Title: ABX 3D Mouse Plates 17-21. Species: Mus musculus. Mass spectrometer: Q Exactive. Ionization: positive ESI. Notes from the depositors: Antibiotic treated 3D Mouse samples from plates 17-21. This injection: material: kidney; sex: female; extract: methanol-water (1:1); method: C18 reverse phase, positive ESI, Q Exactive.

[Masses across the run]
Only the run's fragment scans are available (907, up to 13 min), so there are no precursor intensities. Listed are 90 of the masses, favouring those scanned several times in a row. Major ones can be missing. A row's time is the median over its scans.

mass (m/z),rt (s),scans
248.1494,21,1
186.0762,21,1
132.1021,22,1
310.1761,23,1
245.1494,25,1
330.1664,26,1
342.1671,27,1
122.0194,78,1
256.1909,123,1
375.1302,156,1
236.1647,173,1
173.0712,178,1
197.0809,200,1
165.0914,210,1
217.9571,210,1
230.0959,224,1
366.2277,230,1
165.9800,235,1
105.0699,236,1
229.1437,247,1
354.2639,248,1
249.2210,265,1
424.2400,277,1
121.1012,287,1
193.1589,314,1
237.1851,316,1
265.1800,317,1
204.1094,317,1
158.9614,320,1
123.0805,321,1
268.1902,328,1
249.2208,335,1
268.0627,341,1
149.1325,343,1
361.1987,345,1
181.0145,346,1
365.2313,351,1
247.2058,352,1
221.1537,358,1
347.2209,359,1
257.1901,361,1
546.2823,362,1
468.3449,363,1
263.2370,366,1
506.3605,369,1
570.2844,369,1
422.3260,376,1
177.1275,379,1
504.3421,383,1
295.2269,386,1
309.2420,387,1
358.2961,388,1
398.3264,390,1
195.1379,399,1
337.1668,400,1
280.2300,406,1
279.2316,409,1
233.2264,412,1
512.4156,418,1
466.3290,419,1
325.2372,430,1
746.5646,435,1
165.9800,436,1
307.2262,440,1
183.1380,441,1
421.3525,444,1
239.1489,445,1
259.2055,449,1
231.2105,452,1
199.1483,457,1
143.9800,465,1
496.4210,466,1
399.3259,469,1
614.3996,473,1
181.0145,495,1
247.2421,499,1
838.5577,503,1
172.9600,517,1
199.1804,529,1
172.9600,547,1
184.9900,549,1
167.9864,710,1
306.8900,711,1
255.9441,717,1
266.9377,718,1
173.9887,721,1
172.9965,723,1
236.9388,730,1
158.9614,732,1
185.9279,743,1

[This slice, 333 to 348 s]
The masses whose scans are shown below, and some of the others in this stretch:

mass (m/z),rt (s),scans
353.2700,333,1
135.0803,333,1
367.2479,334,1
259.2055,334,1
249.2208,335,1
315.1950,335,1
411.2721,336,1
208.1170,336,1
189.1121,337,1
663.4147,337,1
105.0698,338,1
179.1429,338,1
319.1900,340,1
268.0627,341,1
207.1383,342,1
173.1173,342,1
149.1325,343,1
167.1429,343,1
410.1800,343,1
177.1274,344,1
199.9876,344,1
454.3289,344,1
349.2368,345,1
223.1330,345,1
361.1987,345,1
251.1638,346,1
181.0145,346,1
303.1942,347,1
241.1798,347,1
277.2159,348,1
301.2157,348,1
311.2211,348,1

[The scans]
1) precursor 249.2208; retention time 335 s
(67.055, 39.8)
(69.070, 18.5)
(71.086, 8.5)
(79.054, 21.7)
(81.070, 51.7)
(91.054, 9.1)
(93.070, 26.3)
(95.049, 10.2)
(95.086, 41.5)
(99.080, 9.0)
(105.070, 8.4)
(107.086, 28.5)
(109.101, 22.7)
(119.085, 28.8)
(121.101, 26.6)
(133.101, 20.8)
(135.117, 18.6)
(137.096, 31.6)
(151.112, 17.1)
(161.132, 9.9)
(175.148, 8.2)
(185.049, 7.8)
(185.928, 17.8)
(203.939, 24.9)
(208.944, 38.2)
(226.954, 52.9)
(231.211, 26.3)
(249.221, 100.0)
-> Composition C17H29O+; not identified further. Confidence 1.00.
Assigned peaks: 249.221 = precursor | 231.211 = C17H27+ loss of H2O | 175.148 = C13H19+ loss of C4H10O | 161.132 = C12H17+ loss of C5H12O | 151.112 = C10H15O+ loss of C7H14 | 137.096 = C9H13O+ | 135.117 = C10H15+ | 133.101 = C10H13+ | 121.101 = C9H13+ | 119.085 = C9H11+ | 109.101 = C8H13+ | 107.086 = C8H11+ | 105.070 = C8H9+ | 99.080 = C6H11O+ | 95.086 = C7H11+ | 95.049 = C6H7O+ | 93.070 = C7H9+ | 91.054 = C7H7+ | 81.070 = C6H9+ | 79.054 = C6H7+ | 71.086 = C5H11+ | 69.070 = C5H9+ | 67.055 = C5H7+

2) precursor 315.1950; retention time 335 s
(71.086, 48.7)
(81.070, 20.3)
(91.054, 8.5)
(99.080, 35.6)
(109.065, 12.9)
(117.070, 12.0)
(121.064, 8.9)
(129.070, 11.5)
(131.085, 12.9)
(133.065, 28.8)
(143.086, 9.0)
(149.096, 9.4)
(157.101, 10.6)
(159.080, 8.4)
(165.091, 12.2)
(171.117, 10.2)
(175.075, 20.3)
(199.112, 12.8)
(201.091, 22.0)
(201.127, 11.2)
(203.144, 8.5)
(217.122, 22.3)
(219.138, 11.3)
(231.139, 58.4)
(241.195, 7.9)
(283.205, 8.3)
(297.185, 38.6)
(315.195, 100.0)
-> Composition C20H27O3+; not identified further. Confidence 0.99.
Assigned peaks: 315.195 = precursor | 297.185 = C20H25O2+ loss of H2O | 241.195 = C18H25+ loss of C2H2O3 | 231.139 = C15H19O2+ loss of C5H8O | 219.138 = C14H19O2+ loss of C6H8O | 217.122 = C14H17O2+ loss of C6H10O | 203.144 = C14H19O+ | 201.127 = C14H17O+ | 201.091 = C13H13O2+ | 199.112 = C14H15O+ | 175.075 = C11H11O2+ | 171.117 = C13H15+ | 165.091 = C10H13O2+ | 159.080 = C11H11O+ | 157.101 = C12H13+ | 149.096 = C10H13O+ | 143.086 = C11H11+ | 133.065 = C9H9O+ | 131.085 = C10H11+ | 129.070 = C10H9+ | 121.064 = C8H9O+ | 117.070 = C9H9+ | 109.065 = C7H9O+ | 99.080 = C6H11O+ | 91.054 = C7H7+ | 81.070 = C6H9+ | 71.086 = C5H11+

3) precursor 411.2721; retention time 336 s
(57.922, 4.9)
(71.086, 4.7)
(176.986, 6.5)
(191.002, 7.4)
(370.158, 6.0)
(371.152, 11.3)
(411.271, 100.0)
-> Ion formula probably C21H40NaO6+. A better scan would help confirm this.

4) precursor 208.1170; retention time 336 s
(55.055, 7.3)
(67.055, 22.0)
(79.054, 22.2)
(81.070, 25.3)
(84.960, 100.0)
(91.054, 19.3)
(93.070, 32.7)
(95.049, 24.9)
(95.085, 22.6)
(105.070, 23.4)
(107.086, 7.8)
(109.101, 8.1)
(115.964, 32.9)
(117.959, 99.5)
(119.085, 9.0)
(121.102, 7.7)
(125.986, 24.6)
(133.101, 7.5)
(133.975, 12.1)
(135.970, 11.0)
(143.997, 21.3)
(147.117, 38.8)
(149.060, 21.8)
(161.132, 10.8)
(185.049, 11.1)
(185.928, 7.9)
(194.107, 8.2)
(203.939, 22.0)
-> By mass alone: 161.132 C12H17+, 147.117 C11H15+, 133.101 C10H13+, 121.102 C9H13+, 119.085 C9H11+, 109.101 C8H13+, 107.086 C8H11+, 105.070 C8H9+, 95.085 C7H11+, 93.070 C7H9+, 91.054 C7H7+, 81.070 C6H9+, 79.054 C6H7+, 67.055 C5H7+, 55.055 C4H7+. Formula: undetermined. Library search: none.

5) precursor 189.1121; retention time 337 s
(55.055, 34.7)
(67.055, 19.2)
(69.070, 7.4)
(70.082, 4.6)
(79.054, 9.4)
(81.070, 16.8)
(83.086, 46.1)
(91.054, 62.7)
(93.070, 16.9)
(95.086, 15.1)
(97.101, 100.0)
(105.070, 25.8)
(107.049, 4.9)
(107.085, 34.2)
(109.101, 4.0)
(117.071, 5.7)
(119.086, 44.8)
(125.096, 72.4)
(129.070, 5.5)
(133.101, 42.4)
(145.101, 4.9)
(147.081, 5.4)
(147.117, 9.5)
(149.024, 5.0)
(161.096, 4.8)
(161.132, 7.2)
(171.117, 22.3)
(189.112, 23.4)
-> Composition C9H17O4+; not identified further. Another ion of the same compound would help confirm this. Confidence 0.97.
Assigned peaks: 189.112 = precursor | 125.096 = C8H13O+ loss of CH2O2 + H2O | 117.071 = C9H9+ | 109.101 = C8H13+ loss of CH4O4 | 107.085 = C8H11+ | 107.049 = C7H7O+ | 105.070 = C8H9+ | 97.101 = C7H13+ loss of C2H4O4 | 95.086 = C7H11+ loss of C2H6O4 | 93.070 = C7H9+ | 91.054 = C7H7+ | 83.086 = C6H11+ | 81.070 = C6H9+ | 79.054 = C6H7+ | 69.070 = C5H9+ | 67.055 = C5H7+ | 55.055 = C4H7+

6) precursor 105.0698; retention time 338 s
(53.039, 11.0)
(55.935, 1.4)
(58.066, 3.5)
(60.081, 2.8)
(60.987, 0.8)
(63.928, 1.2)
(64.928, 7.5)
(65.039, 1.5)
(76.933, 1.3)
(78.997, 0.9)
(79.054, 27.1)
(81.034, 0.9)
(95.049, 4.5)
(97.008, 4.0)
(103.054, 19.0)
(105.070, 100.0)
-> Composition C8H9+; not identified further.

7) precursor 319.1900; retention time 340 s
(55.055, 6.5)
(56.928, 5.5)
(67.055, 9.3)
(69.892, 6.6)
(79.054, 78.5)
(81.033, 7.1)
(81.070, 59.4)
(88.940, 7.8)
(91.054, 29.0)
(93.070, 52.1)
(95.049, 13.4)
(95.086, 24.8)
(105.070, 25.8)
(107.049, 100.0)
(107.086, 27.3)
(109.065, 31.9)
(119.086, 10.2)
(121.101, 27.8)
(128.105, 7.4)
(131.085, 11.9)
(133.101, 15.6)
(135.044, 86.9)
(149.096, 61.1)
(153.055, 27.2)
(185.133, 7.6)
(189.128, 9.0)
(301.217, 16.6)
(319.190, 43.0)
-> Composition C19H27O4+; not identified further. Confidence 0.92.
Assigned peaks: 319.190 = precursor | 189.128 = C13H17O+ | 185.133 = C14H17+ | 153.055 = C8H9O3+ | 149.096 = C10H13O+ | 135.044 = C8H7O2+ | 133.101 = C10H13+ | 131.085 = C10H11+ | 121.101 = C9H13+ | 119.086 = C9H11+ | 109.065 = C7H9O+ | 107.086 = C8H11+ | 107.049 = C7H7O+ | 105.070 = C8H9+ | 95.086 = C7H11+ | 95.049 = C6H7O+ | 93.070 = C7H9+ | 91.054 = C7H7+ | 81.070 = C6H9+ | 81.033 = C5H5O+ | 79.054 = C6H7+ | 67.055 = C5H7+ | 55.055 = C4H7+

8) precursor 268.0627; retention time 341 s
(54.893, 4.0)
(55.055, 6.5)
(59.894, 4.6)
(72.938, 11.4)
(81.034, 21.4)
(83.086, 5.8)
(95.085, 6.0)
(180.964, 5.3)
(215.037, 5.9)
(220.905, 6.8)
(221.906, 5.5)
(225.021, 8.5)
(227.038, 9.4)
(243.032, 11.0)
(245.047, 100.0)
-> Likely iron adduct ion: FeC11H18NO3+. Confidence 0.57.

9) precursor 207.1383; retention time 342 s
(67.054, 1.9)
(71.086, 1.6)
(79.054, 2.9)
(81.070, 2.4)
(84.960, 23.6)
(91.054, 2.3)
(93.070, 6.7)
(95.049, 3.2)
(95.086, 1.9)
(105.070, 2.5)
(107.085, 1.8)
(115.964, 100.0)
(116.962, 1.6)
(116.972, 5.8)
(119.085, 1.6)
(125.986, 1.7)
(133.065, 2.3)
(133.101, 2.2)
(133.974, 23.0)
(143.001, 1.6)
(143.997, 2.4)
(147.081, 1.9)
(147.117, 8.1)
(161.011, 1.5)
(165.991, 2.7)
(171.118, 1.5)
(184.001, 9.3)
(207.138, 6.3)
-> Ion formula probably C13H19O2+. Much of the strong signal is not assigned to this ion.

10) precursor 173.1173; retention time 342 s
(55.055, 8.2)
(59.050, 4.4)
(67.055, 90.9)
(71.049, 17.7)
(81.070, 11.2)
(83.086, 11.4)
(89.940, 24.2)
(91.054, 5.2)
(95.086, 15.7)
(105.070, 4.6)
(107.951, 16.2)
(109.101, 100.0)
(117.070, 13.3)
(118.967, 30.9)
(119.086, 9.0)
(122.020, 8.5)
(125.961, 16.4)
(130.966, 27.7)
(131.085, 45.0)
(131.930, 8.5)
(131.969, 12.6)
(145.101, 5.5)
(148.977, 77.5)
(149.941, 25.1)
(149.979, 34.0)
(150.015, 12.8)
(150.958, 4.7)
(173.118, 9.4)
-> Likely formula C9H16O3 ([M+H]+, ion C9H17O3+).

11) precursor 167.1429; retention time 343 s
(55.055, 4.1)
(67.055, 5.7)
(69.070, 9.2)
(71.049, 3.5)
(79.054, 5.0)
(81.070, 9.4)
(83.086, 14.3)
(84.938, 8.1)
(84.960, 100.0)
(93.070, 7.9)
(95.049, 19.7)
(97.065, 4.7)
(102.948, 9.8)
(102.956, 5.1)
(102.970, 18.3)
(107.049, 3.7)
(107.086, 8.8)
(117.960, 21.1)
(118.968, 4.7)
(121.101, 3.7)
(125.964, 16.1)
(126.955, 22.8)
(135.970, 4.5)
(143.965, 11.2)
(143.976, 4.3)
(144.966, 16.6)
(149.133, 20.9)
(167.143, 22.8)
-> Composition C11H19O+; not identified further. Much of the strong signal is not assigned to this ion.

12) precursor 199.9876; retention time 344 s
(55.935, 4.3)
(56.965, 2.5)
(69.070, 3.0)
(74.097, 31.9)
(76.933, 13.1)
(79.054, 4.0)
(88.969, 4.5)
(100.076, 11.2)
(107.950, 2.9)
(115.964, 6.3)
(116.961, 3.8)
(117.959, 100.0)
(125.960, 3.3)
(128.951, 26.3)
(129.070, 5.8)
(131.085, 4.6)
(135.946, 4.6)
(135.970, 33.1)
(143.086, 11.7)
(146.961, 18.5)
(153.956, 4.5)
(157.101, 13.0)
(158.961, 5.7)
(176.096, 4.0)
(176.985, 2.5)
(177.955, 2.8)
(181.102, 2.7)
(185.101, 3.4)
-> Reads as inorganic or metal-containing ion. Confidence 0.80.

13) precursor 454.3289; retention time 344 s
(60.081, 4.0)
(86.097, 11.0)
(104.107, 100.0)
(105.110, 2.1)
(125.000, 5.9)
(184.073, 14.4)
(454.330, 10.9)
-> Probably LPC O-14:0, C22H48NO6P, as [M+H]+. Confidence 0.81.
Assigned peaks: 454.330 = precursor | 184.073 = C5H15NO4P+ | 125.000 = C2H6O4P+ | 104.107 = C5H14NO+ | 86.097 = C5H12N+ | 60.081 = C3H10N+

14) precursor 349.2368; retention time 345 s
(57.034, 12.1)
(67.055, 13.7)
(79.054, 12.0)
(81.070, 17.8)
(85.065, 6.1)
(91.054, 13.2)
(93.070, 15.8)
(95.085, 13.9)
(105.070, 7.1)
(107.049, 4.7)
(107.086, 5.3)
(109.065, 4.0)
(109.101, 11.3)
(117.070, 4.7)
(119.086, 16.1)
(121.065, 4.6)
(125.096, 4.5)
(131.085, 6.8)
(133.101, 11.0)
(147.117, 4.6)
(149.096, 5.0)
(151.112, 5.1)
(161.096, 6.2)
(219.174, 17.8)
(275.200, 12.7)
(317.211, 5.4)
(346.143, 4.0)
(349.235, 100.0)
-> Composition C21H33O4+; not identified further. Confidence 0.98.
Assigned peaks: 349.235 = precursor | 317.211 = C20H29O3+ loss of CH4O | 275.200 = C18H27O2+ loss of C3H6O2 | 219.174 = C15H23O+ | 161.096 = C11H13O+ | 151.112 = C10H15O+ | 149.096 = C10H13O+ | 147.117 = C11H15+ | 133.101 = C10H13+ | 131.085 = C10H11+ | 125.096 = C8H13O+ | 121.065 = C8H9O+ | 119.086 = C9H11+ | 117.070 = C9H9+ | 109.101 = C8H13+ | 109.065 = C7H9O+ | 107.086 = C8H11+ | 107.049 = C7H7O+ | 105.070 = C8H9+ | 95.085 = C7H11+ | 93.070 = C7H9+ | 91.054 = C7H7+ | 85.065 = C5H9O+ | 81.070 = C6H9+ | 79.054 = C6H7+ | 67.055 = C5H7+ | 57.034 = C3H5O+

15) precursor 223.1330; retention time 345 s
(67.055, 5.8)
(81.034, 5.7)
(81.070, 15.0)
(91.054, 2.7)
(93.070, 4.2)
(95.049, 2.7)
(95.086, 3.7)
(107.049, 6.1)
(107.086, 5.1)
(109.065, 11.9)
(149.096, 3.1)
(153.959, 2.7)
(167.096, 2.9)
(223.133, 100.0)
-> Composition C13H19O3+; not identified further. Confidence 1.00.
Assigned peaks: 223.133 = precursor | 149.096 = C10H13O+ loss of C3H6O2 | 109.065 = C7H9O+ | 107.086 = C8H11+ | 107.049 = C7H7O+ | 95.086 = C7H11+ | 95.049 = C6H7O+ | 93.070 = C7H9+ | 91.054 = C7H7+ | 81.070 = C6H9+ | 81.034 = C5H5O+ | 67.055 = C5H7+

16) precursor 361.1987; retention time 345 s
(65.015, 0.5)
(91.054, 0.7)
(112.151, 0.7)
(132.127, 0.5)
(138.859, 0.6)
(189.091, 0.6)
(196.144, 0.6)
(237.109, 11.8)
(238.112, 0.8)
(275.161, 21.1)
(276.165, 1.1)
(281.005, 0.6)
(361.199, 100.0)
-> Likely formula C19H30O5 ([M+Na]+, ion C19H30NaO5+). Confidence 0.96.
Assigned peaks: 361.199 = precursor | 275.161 = C15H24NaO3+ loss of C4H6O2 | 237.109 = C11H18NaO4+

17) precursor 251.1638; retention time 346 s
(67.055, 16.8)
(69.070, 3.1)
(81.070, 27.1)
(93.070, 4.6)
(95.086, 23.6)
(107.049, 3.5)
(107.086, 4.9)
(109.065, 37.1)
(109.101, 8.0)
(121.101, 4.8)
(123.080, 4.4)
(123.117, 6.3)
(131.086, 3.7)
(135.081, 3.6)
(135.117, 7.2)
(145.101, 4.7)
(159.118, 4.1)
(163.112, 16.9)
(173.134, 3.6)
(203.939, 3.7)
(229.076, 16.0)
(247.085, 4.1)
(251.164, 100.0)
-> Composition C15H23O3+; not identified further. Confidence 0.99.
Assigned peaks: 251.164 = precursor | 163.112 = C11H15O+ loss of C4H8O2 | 159.118 = C12H15+ loss of C3H8O3 | 145.101 = C11H13+ | 135.117 = C10H15+ | 135.081 = C9H11O+ | 131.086 = C10H11+ | 123.117 = C9H15+ | 123.080 = C8H11O+ | 121.101 = C9H13+ | 109.101 = C8H13+ | 109.065 = C7H9O+ | 107.086 = C8H11+ | 107.049 = C7H7O+ | 95.086 = C7H11+ | 93.070 = C7H9+ | 81.070 = C6H9+ | 69.070 = C5H9+ | 67.055 = C5H7+

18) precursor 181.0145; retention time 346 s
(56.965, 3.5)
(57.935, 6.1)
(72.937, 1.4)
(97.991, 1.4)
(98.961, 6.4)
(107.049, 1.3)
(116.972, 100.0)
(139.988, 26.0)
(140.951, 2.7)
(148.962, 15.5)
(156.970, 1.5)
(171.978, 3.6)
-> Reads as inorganic or metal-containing ion. Confidence 0.80.

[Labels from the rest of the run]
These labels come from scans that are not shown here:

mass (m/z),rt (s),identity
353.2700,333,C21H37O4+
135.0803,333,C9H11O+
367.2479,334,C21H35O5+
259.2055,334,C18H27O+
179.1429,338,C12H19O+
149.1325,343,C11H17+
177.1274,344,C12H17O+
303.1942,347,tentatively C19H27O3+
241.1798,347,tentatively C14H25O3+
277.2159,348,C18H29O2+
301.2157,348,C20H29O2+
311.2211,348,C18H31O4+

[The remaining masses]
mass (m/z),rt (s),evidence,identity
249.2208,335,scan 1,C17H29O+
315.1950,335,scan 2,C20H27O3+
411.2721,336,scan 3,tentatively C21H40NaO6+
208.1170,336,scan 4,unlabelled
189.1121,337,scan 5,probably C9H17O4+
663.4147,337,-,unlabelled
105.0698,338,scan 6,probably C8H9+
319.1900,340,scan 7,C19H27O4+
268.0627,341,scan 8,probably an iron adduct ion
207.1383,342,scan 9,tentatively C13H19O2+ (the spectrum may be mixed)
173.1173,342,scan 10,probably C9H16O3 [M+H]+
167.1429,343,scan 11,probably C11H19O+ (the spectrum may be mixed)
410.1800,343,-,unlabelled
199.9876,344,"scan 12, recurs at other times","probably an inorganic or metal-containing ion (perhaps background, or a peak's tail)"
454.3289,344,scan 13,"likely LPC O-14:0, C22H48NO6P [M+H]+"
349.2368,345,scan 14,C21H33O4+
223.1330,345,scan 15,C13H19O3+
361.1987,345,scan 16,probably C19H30O5 [M+Na]+
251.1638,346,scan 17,C15H23O3+
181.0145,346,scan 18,probably an inorganic or metal-containing ion